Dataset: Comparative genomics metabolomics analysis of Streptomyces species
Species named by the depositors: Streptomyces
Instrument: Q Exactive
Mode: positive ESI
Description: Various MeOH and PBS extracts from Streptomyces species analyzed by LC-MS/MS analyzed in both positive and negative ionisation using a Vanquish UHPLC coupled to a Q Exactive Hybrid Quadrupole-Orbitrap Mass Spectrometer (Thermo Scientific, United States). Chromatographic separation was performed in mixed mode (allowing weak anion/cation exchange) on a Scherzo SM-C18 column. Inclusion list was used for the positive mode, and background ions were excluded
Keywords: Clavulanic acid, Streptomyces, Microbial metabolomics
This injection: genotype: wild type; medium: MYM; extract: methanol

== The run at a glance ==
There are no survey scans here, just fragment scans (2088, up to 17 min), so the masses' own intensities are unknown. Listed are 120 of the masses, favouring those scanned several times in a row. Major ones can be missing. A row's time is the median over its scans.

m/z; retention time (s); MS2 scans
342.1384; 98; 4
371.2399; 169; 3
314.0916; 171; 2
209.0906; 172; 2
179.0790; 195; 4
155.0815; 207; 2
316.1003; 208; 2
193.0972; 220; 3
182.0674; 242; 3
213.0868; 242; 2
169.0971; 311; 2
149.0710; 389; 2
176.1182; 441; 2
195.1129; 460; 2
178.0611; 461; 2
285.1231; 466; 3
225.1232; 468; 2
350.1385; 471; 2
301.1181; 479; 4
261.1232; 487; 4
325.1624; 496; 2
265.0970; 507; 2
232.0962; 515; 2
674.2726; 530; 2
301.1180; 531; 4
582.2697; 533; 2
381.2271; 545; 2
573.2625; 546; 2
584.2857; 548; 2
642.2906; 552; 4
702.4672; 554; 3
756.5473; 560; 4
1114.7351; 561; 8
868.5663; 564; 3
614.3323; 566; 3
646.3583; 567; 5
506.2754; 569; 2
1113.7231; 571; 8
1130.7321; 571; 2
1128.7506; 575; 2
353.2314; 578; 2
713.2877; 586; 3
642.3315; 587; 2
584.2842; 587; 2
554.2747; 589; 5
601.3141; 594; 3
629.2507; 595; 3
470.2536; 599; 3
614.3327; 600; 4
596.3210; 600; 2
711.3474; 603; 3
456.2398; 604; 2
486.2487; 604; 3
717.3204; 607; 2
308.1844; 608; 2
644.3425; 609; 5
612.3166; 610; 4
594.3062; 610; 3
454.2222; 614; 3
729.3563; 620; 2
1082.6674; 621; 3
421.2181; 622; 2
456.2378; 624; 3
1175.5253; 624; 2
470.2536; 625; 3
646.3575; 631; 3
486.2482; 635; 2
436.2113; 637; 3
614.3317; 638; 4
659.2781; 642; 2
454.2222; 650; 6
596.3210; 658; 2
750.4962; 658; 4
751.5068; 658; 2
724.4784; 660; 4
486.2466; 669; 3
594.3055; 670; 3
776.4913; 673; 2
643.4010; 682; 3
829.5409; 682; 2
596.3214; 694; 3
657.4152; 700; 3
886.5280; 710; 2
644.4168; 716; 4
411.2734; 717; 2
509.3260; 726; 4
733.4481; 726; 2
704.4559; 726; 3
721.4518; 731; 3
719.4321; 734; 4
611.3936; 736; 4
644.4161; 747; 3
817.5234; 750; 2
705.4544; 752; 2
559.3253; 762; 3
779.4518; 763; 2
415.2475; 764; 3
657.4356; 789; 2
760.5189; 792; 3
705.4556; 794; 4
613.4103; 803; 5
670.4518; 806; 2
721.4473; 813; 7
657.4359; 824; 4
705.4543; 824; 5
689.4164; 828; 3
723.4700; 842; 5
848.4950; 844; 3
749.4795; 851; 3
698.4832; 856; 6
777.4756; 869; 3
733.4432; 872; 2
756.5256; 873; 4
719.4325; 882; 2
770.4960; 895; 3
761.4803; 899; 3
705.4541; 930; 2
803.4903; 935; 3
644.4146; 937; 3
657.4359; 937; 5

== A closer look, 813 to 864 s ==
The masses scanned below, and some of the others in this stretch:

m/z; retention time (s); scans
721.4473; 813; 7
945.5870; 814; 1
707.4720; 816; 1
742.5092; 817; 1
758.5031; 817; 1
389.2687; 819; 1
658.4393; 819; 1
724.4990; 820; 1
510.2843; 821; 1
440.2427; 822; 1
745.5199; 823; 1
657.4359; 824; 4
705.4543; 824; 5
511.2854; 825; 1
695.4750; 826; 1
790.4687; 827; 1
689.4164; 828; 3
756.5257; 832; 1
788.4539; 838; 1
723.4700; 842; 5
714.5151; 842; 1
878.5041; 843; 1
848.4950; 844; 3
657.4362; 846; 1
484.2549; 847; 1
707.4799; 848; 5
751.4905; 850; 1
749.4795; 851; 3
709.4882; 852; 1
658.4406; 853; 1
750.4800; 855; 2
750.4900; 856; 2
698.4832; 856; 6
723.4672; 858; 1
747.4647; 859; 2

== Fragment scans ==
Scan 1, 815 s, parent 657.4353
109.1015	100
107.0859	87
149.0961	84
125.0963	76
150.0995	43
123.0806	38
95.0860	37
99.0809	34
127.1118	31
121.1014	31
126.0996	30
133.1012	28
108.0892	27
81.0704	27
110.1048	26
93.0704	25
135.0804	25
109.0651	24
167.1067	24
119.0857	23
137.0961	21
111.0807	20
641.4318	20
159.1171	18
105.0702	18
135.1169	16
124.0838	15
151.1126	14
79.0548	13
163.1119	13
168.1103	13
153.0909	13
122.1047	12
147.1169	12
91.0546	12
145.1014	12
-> Tentatively C=CC=CCCC1OC2CCC3(C)OC4C(O)CC5(C)OC(CCC=C(C)C(C)=CC=O)C(C)CC5OC4CC3OC2CCC1(C)O or a related isomer (C39H60O8, [M+H]+).
Structure candidates for C39H60O8 [M+H]+, most likely first:
- C=CC=CCCC1OC2CCC3(C)OC4C(O)CC5(C)OC(CCC=C(C)C(C)=CC=O)C(C)CC5OC4CC3OC2CCC1(C)O 17%
- C=CC=CCCC1CC(C)(O)CC2OC3CC4OC5CC(C)C(CCC=C(C)C(C)=CC=O)OC5(C)CC(O)C4OC3(C)CCC2O1 10%
- something else 73%
Fragment ions:
- 79.0548 C6H7+
- 81.0704 C6H9+
- 91.0546 C7H7+
- 93.0704 C7H9+
- 95.0860 C7H11+
- 99.0809 C6H11O+
- 105.0702 C8H9+
- 107.0859 C8H11+
- 109.0651 C7H9O+
- 109.1015 C8H13+
- 111.0807 C7H11O+
- 119.0857 C9H11+
- 121.1014 C9H13+
- 123.0806 C8H11O+
- 125.0963 C8H13O+
- 127.1118 C8H15O+
- 133.1012 C10H13+
- 135.0804 C9H11O+
- 135.1169 C10H15+
- 137.0961 C9H13O+
- 145.1014 C11H13+
- 147.1169 C11H15+
- 149.0961 C10H13O+
- 151.1126 C10H15O+
- 153.0909 C9H13O2+
- 159.1171 C12H15+
- 163.1119 C11H15O+
- 167.1067 C10H15O2+

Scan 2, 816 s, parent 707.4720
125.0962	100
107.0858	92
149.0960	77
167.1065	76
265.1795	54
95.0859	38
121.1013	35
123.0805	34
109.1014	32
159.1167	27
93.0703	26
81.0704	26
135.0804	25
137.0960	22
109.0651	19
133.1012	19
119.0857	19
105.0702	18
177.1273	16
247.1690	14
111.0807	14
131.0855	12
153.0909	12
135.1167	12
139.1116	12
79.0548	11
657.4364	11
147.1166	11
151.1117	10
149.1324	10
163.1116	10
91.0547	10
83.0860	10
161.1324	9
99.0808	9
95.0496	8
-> Composition C40H67O10+; not identified further.
Fragment ions:
- 79.0548 C6H7+
- 81.0704 C6H9+
- 83.0860 C6H11+
- 91.0547 C7H7+
- 93.0703 C7H9+
- 95.0496 C6H7O+
- 95.0859 C7H11+
- 99.0808 C6H11O+
- 105.0702 C8H9+
- 107.0858 C8H11+
- 109.0651 C7H9O+
- 109.1014 C8H13+
- 111.0807 C7H11O+
- 119.0857 C9H11+
- 121.1013 C9H13+
- 123.0805 C8H11O+
- 125.0962 C8H13O+
- 131.0855 C10H11+
- 133.1012 C10H13+
- 135.0804 C9H11O+
- 135.1167 C10H15+
- 137.0960 C9H13O+
- 139.1116 C9H15O+
- 147.1166 C11H15+
- 149.0960 C10H13O+
- 149.1324 C11H17+
- 151.1117 C10H15O+
- 153.0909 C9H13O2+
- 159.1167 C12H15+
- 161.1324 C12H17+
- 163.1116 C11H15O+
- 167.1065 C10H15O2+
- 177.1273 C12H17O+
- 247.1690 C16H23O2+
- 265.1795 C16H25O3+
- 657.4364 C39H61O8+

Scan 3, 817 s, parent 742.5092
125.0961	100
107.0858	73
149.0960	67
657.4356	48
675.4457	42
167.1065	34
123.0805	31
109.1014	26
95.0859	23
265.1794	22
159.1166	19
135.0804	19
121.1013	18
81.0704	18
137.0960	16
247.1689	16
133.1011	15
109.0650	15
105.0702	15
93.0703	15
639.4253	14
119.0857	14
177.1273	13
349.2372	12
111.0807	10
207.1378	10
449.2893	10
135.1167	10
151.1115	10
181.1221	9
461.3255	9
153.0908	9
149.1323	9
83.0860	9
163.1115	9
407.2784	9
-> Tentatively Nigericin, COC1CC(CC2CCC(C)C(C(C)C(=O)O)O2)OC2(OC(C)(C3CCC(C)(C4OC(C5OC(O)(CO)C(C)CC5C)CC4C)O3)CC2C)C1C (C40H68O11, [M+NH4]+).
Structure candidates for C40H68O11 [M+NH4]+, most likely first:
- Nigericin, COC1CC(CC2CCC(C)C(C(C)C(=O)O)O2)OC2(OC(C)(C3CCC(C)(C4OC(C5OC(O)(CO)C(C)CC5C)CC4C)O3)CC2C)C1C 52%
- Abierixin, COC1CC(CC(O)CCC(C)C=C(C)C(=O)O)OC2(OC(C)(C3CCC(C)(C4OC(C5OC(O)(CO)C(C)CC5C)CC4C)O3)CC2C)C1C 12%
- CC1CC(C)C(O)(CO)OC1C1CC(C)C(C2(C)CCC(C3(C)CC(C)C4(OC(CC5CCC(C)C(C(C)C(=O)O)O5)CC(CO)C4C)O3)O2)O1 4%
- something else 32%
Fragment ions:
- 81.0704 C6H9+
- 83.0860 C6H11+
- 93.0703 C7H9+
- 95.0859 C7H11+
- 105.0702 C8H9+
- 107.0858 C8H11+
- 109.0650 C7H9O+
- 109.1014 C8H13+
- 111.0807 C7H11O+
- 119.0857 C9H11+
- 121.1013 C9H13+
- 123.0805 C8H11O+
- 125.0961 C8H13O+
- 133.1011 C10H13+
- 135.0804 C9H11O+
- 135.1167 C10H15+
- 137.0960 C9H13O+
- 149.0960 C10H13O+
- 149.1323 C11H17+
- 151.1115 C10H15O+
- 153.0908 C9H13O2+
- 159.1166 C12H15+
- 163.1115 C11H15O+
- 167.1065 C10H15O2+
- 177.1273 C12H17O+
- 181.1221 C11H17O2+
- 207.1378 C13H19O2+
- 247.1689 C16H23O2+
- 349.2372 C21H33O4+
- 449.2893 C26H41O6+
- 461.3255 C28H45O5+
- 639.4253 C39H59O7+
- 657.4356 C39H61O8+
- 675.4457 C39H63O9+

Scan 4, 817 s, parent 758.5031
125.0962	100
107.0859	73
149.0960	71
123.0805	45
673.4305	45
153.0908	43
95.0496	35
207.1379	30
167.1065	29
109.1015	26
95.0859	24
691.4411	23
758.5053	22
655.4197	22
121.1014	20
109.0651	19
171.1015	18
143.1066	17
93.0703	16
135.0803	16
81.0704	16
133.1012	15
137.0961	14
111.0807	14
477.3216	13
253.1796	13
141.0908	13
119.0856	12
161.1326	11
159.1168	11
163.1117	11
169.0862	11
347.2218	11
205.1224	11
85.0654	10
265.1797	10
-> Candidate ion formulas, none certain: C40H72NO12+ 0.34. Small ions: 171.1015 C9H15O3+, 163.1117 C11H15O+, 161.1326 C12H17+, 159.1168 C12H15+, 149.0960 C10H13O+, 143.1066 C8H15O2+, 141.0908 C8H13O2+, 137.0961 C9H13O+, 135.0803 C9H11O+, 133.1012 C10H13+, 125.0962 C8H13O+, 123.0805 C8H11O+, 121.1014 C9H13+, 119.0856 C9H11+, 111.0807 C7H11O+, 109.1015 C8H13+, 109.0651 C7H9O+, 107.0859 C8H11+, 95.0859 C7H11+, 95.0496 C6H7O+, 93.0703 C7H9+, 85.0654 C5H9O+, 81.0704 C6H9+.

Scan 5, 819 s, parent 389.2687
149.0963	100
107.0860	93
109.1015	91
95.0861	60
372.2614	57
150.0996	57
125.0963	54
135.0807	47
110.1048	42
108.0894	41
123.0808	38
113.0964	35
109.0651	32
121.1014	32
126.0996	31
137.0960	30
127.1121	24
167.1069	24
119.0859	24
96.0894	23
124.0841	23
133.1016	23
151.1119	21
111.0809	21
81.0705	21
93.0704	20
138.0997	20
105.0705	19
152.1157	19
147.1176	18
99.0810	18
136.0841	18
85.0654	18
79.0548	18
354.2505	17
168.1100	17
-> Likely formula C24H36O4 ([M+H]+, ion C24H37O4+).
Fragment ions:
- 79.0548 C6H7+
- 81.0705 C6H9+
- 85.0654 C5H9O+
- 93.0704 C7H9+
- 95.0861 C7H11+
- 99.0810 C6H11O+
- 105.0705 C8H9+
- 107.0860 C8H11+
- 109.0651 C7H9O+
- 109.1015 C8H13+
- 111.0809 C7H11O+
- 113.0964 C7H13O+
- 119.0859 C9H11+
- 121.1014 C9H13+
- 123.0808 C8H11O+
- 125.0963 C8H13O+
- 127.1121 C8H15O+
- 133.1016 C10H13+
- 135.0807 C9H11O+
- 137.0960 C9H13O+
- 147.1176 C11H15+
- 149.0963 C10H13O+
- 151.1119 C10H15O+
- 167.1069 C10H15O2+

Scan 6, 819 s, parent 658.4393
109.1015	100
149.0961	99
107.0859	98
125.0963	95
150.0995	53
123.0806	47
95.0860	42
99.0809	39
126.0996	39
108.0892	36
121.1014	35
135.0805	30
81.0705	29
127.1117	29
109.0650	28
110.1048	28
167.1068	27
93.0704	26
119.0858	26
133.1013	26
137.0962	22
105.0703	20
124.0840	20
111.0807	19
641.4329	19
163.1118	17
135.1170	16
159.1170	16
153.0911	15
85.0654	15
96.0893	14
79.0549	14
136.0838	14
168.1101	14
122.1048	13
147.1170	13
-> Likely formula C39H60O8 ([M+H]+, ion C39H61O8+). The selected precursor is its M+1 isotope peak.

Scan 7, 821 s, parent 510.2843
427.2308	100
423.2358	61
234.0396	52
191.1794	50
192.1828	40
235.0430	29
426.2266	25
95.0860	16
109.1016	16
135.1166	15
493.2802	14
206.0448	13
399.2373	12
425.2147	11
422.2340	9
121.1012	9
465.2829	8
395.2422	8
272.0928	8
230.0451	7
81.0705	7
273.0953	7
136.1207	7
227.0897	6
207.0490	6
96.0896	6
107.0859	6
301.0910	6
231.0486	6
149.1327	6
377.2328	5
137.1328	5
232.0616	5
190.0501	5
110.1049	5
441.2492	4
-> Small ions: 149.1327 C11H17+, 137.1328 C10H17+, 135.1166 C10H15+, 121.1012 C9H13+, 109.1016 C8H13+, 107.0859 C8H11+, 95.0860 C7H11+, 81.0705 C6H9+.

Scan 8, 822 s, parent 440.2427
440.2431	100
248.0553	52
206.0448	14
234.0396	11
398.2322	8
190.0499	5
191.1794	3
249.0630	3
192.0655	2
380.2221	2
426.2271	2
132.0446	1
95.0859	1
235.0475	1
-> Likely formula C26H33NO5 ([M+H]+, ion C26H34NO5+).
Structure candidates for C26H33NO5 [M+H]+, most likely first:
- COC(=O)c1ccc2c3c(c(O)c(O)c2n1)OC1(C)CCC2C(C)(C)CCCC2(C)C1C3 (in silico) 10%
- something else 90%
Fragment ions:
- 190.0499 C10H8NO3+
- 191.1794 C14H23+
- 192.0655 C10H10NO3+
- 206.0448 C10H8NO4+
- 234.0396 C11H8NO5+
- 248.0553 C12H10NO5+ (C14H24 lost)
- 380.2221 C24H30NO3+ (C2H4O2 lost)
- 398.2322 C24H32NO4+ (C2H2O lost)
- 440.2431 C26H34NO5+ (precursor)

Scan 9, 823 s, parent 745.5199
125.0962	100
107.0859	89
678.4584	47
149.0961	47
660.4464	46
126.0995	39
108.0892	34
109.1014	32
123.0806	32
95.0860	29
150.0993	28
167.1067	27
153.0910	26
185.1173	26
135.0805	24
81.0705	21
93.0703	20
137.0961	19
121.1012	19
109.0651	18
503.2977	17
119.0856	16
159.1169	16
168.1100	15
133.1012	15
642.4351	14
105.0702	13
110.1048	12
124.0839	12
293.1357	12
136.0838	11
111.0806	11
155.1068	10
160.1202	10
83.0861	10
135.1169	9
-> Small ions: 159.1169 C12H15+, 155.1068 C9H15O2+, 149.0961 C10H13O+, 137.0961 C9H13O+, 135.1169 C10H15+, 135.0805 C9H11O+, 133.1012 C10H13+, 125.0962 C8H13O+, 123.0806 C8H11O+, 121.1012 C9H13+, 119.0856 C9H11+, 111.0806 C7H11O+, 109.1014 C8H13+, 109.0651 C7H9O+, 107.0859 C8H11+, 105.0702 C8H9+, 95.0860 C7H11+, 93.0703 C7H9+, 83.0861 C6H11+, 81.0705 C6H9+.

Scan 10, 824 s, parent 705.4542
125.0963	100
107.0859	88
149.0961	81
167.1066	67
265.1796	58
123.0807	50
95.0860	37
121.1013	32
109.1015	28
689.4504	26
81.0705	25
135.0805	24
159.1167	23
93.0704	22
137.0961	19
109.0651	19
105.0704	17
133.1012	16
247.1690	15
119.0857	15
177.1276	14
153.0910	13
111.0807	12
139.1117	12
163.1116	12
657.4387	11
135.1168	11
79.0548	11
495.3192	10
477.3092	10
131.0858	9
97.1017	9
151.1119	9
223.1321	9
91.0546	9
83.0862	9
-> Tentative composition C40H65O10+.
Fragment ions:
- 79.0548 C6H7+
- 81.0705 C6H9+
- 83.0862 C6H11+
- 91.0546 C7H7+
- 93.0704 C7H9+
- 95.0860 C7H11+
- 97.1017 C7H13+
- 105.0704 C8H9+
- 107.0859 C8H11+
- 109.0651 C7H9O+
- 109.1015 C8H13+
- 111.0807 C7H11O+
- 119.0857 C9H11+
- 121.1013 C9H13+
- 123.0807 C8H11O+
- 125.0963 C8H13O+
- 131.0858 C10H11+
- 133.1012 C10H13+
- 135.0805 C9H11O+
- 135.1168 C10H15+
- 137.0961 C9H13O+
- 139.1117 C9H15O+
- 149.0961 C10H13O+
- 151.1119 C10H15O+
- 153.0910 C9H13O2+
- 159.1167 C12H15+
- 163.1116 C11H15O+
- 167.1066 C10H15O2+
- 177.1276 C12H17O+
- 247.1690 C16H23O2+
- 265.1796 C16H25O3+
- 657.4387 C39H61O8+ (CH4O2 lost)

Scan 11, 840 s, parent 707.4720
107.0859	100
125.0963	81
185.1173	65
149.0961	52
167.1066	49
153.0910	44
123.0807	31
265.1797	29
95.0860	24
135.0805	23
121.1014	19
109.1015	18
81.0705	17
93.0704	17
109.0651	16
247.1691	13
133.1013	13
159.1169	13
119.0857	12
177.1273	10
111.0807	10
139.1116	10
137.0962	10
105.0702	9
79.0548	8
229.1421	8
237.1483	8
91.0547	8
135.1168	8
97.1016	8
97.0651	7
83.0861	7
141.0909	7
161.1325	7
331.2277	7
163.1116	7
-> Composition C40H67O10+; not identified further.
Fragment ions:
- 79.0548 C6H7+
- 81.0705 C6H9+
- 83.0861 C6H11+
- 91.0547 C7H7+
- 93.0704 C7H9+
- 95.0860 C7H11+
- 97.0651 C6H9O+
- 97.1016 C7H13+
- 105.0702 C8H9+
- 107.0859 C8H11+
- 109.0651 C7H9O+
- 109.1015 C8H13+
- 111.0807 C7H11O+
- 119.0857 C9H11+
- 121.1014 C9H13+
- 123.0807 C8H11O+
- 125.0963 C8H13O+
- 133.1013 C10H13+
- 135.0805 C9H11O+
- 135.1168 C10H15+
- 137.0962 C9H13O+
- 139.1116 C9H15O+
- 141.0909 C8H13O2+
- 149.0961 C10H13O+
- 153.0910 C9H13O2+
- 159.1169 C12H15+
- 161.1325 C12H17+
- 163.1116 C11H15O+
- 167.1066 C10H15O2+
- 177.1273 C12H17O+
- 185.1173 C10H17O3+
- 237.1483 C14H21O3+
- 247.1691 C16H23O2+
- 265.1797 C16H25O3+
- 331.2277 C21H31O3+

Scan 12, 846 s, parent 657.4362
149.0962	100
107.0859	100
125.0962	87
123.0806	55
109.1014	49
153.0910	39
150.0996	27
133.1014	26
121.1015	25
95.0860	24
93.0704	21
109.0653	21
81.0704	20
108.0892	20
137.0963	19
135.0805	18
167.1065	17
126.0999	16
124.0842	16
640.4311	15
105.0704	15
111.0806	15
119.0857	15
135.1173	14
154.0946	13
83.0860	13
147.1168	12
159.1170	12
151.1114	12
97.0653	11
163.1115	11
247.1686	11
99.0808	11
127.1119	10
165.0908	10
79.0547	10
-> Tentatively C=CC=CCCC1OC2CCC3(C)OC4C(O)CC5(C)OC(CCC=C(C)C(C)=CC=O)C(C)CC5OC4CC3OC2CCC1(C)O or a related isomer (C39H60O8, [M+H]+).
Structure candidates for C39H60O8 [M+H]+, most likely first:
- C=CC=CCCC1OC2CCC3(C)OC4C(O)CC5(C)OC(CCC=C(C)C(C)=CC=O)C(C)CC5OC4CC3OC2CCC1(C)O 17%
- C=CC=CCCC1CC(C)(O)CC2OC3CC4OC5CC(C)C(CCC=C(C)C(C)=CC=O)OC5(C)CC(O)C4OC3(C)CCC2O1 10%
- something else 73%
Fragment ions:
- 79.0547 C6H7+
- 81.0704 C6H9+
- 83.0860 C6H11+
- 93.0704 C7H9+
- 95.0860 C7H11+
- 97.0653 C6H9O+
- 99.0808 C6H11O+
- 105.0704 C8H9+
- 107.0859 C8H11+
- 109.0653 C7H9O+
- 109.1014 C8H13+
- 111.0806 C7H11O+
- 119.0857 C9H11+
- 121.1015 C9H13+
- 123.0806 C8H11O+
- 125.0962 C8H13O+
- 127.1119 C8H15O+
- 133.1014 C10H13+
- 135.0805 C9H11O+
- 135.1173 C10H15+
- 137.0963 C9H13O+
- 147.1168 C11H15+
- 149.0962 C10H13O+
- 151.1114 C10H15O+
- 153.0910 C9H13O2+
- 159.1170 C12H15+
- 163.1115 C11H15O+
- 165.0908 C10H13O2+
- 167.1065 C10H15O2+

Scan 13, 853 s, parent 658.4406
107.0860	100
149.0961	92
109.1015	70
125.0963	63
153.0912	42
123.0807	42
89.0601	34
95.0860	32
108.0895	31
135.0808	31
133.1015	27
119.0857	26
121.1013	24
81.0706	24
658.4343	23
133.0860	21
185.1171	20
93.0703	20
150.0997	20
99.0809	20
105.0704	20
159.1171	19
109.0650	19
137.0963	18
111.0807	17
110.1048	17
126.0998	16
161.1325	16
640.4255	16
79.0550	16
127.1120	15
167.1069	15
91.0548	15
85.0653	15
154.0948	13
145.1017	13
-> Small ions: 161.1325 C12H17+, 159.1171 C12H15+, 149.0961 C10H13O+, 145.1017 C11H13+, 137.0963 C9H13O+, 135.0808 C9H11O+, 133.1015 C10H13+, 133.0860 C6H13O3+, 127.1120 C8H15O+, 125.0963 C8H13O+, 123.0807 C8H11O+, 121.1013 C9H13+, 119.0857 C9H11+, 111.0807 C7H11O+, 109.1015 C8H13+, 109.0650 C7H9O+, 107.0860 C8H11+, 105.0704 C8H9+, 99.0809 C6H11O+, 95.0860 C7H11+, 93.0703 C7H9+, 91.0548 C7H7+, 89.0601 C4H9O2+, 85.0653 C5H9O+.

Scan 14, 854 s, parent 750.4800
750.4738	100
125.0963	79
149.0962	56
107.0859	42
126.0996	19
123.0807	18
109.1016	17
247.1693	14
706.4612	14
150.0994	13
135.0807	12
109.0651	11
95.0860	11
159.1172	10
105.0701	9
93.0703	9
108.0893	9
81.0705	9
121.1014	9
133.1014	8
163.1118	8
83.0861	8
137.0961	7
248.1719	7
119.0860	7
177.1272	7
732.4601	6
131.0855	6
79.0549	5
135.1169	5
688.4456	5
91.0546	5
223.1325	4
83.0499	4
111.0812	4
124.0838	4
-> Candidate ion formulas, none certain: C41H68NO11+ 0.24. Small ions: 163.1118 C11H15O+, 159.1172 C12H15+, 149.0962 C10H13O+, 137.0961 C9H13O+, 135.1169 C10H15+, 135.0807 C9H11O+, 133.1014 C10H13+, 131.0855 C10H11+, 125.0963 C8H13O+, 123.0807 C8H11O+, 121.1014 C9H13+, 119.0860 C9H11+, 111.0812 C7H11O+, 109.1016 C8H13+, 109.0651 C7H9O+, 107.0859 C8H11+, 105.0701 C8H9+, 95.0860 C7H11+, 93.0703 C7H9+, 91.0546 C7H7+, 83.0861 C6H11+, 83.0499 C5H7O+, 81.0705 C6H9+, 79.0549 C6H7+.

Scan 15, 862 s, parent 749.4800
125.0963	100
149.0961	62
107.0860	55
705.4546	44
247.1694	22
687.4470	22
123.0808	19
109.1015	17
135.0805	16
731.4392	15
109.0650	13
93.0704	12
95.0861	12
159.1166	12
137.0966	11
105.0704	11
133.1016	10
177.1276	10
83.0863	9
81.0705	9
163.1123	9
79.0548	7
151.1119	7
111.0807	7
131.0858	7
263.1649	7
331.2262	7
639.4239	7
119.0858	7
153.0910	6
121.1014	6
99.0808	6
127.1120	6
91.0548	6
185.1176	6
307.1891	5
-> Composition C42H69O11+; not identified further.
Fragment ions:
- 79.0548 C6H7+
- 81.0705 C6H9+
- 83.0863 C6H11+
- 91.0548 C7H7+
- 93.0704 C7H9+
- 95.0861 C7H11+
- 99.0808 C6H11O+
- 105.0704 C8H9+
- 107.0860 C8H11+
- 109.0650 C7H9O+
- 109.1015 C8H13+
- 111.0807 C7H11O+
- 119.0858 C9H11+
- 121.1014 C9H13+
- 123.0808 C8H11O+
- 125.0963 C8H13O+
- 127.1120 C8H15O+
- 131.0858 C10H11+
- 133.1016 C10H13+
- 135.0805 C9H11O+
- 137.0966 C9H13O+
- 149.0961 C10H13O+
- 151.1119 C10H15O+
- 153.0910 C9H13O2+
- 159.1166 C12H15+
- 163.1123 C11H15O+
- 177.1276 C12H17O+
- 185.1176 C10H17O3+
- 247.1694 C16H23O2+
- 263.1649 C16H23O3+
- 687.4470 C40H63O9+ (C2H6O2 lost)

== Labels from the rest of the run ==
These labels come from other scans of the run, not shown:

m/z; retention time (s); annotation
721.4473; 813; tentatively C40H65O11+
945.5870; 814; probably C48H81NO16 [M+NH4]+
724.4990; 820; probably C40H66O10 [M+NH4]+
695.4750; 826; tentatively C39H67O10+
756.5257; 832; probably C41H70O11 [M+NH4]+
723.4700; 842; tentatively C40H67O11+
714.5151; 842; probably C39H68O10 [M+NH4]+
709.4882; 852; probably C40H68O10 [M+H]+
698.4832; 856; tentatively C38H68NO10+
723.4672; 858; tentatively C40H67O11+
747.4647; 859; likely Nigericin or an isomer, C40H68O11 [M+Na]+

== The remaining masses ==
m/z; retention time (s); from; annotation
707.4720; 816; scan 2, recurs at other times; C40H67O10+ (perhaps background, or a peak's tail)
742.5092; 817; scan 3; tentatively Nigericin, C40H68O11 [M+NH4]+
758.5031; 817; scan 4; unknown
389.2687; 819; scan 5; probably C24H36O4 [M+H]+
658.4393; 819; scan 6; perhaps an isotope peak of C39H61O8+
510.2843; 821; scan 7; unknown
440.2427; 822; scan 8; probably C26H33NO5 [M+H]+
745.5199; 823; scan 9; unknown
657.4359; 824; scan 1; tentatively C=CC=CCCC1OC2CCC3(C)OC4C(O)CC5(C)OC(CCC=C(C)C(C)=CC=O)C(C)CC5OC4CC3OC2CCC1(C)O or an isomer, C39H60O8 [M+H]+
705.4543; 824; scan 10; tentatively C40H65O10+
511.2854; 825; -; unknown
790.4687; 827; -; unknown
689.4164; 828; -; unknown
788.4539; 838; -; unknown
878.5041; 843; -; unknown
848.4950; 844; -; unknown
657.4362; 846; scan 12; tentatively C=CC=CCCC1OC2CCC3(C)OC4C(O)CC5(C)OC(CCC=C(C)C(C)=CC=O)C(C)CC5OC4CC3OC2CCC1(C)O or an isomer, C39H60O8 [M+H]+
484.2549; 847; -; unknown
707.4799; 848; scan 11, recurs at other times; C40H67O10+ (perhaps background, or a peak's tail)
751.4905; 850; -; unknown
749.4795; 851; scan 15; C42H69O11+
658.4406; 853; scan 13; unknown
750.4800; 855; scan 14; unknown
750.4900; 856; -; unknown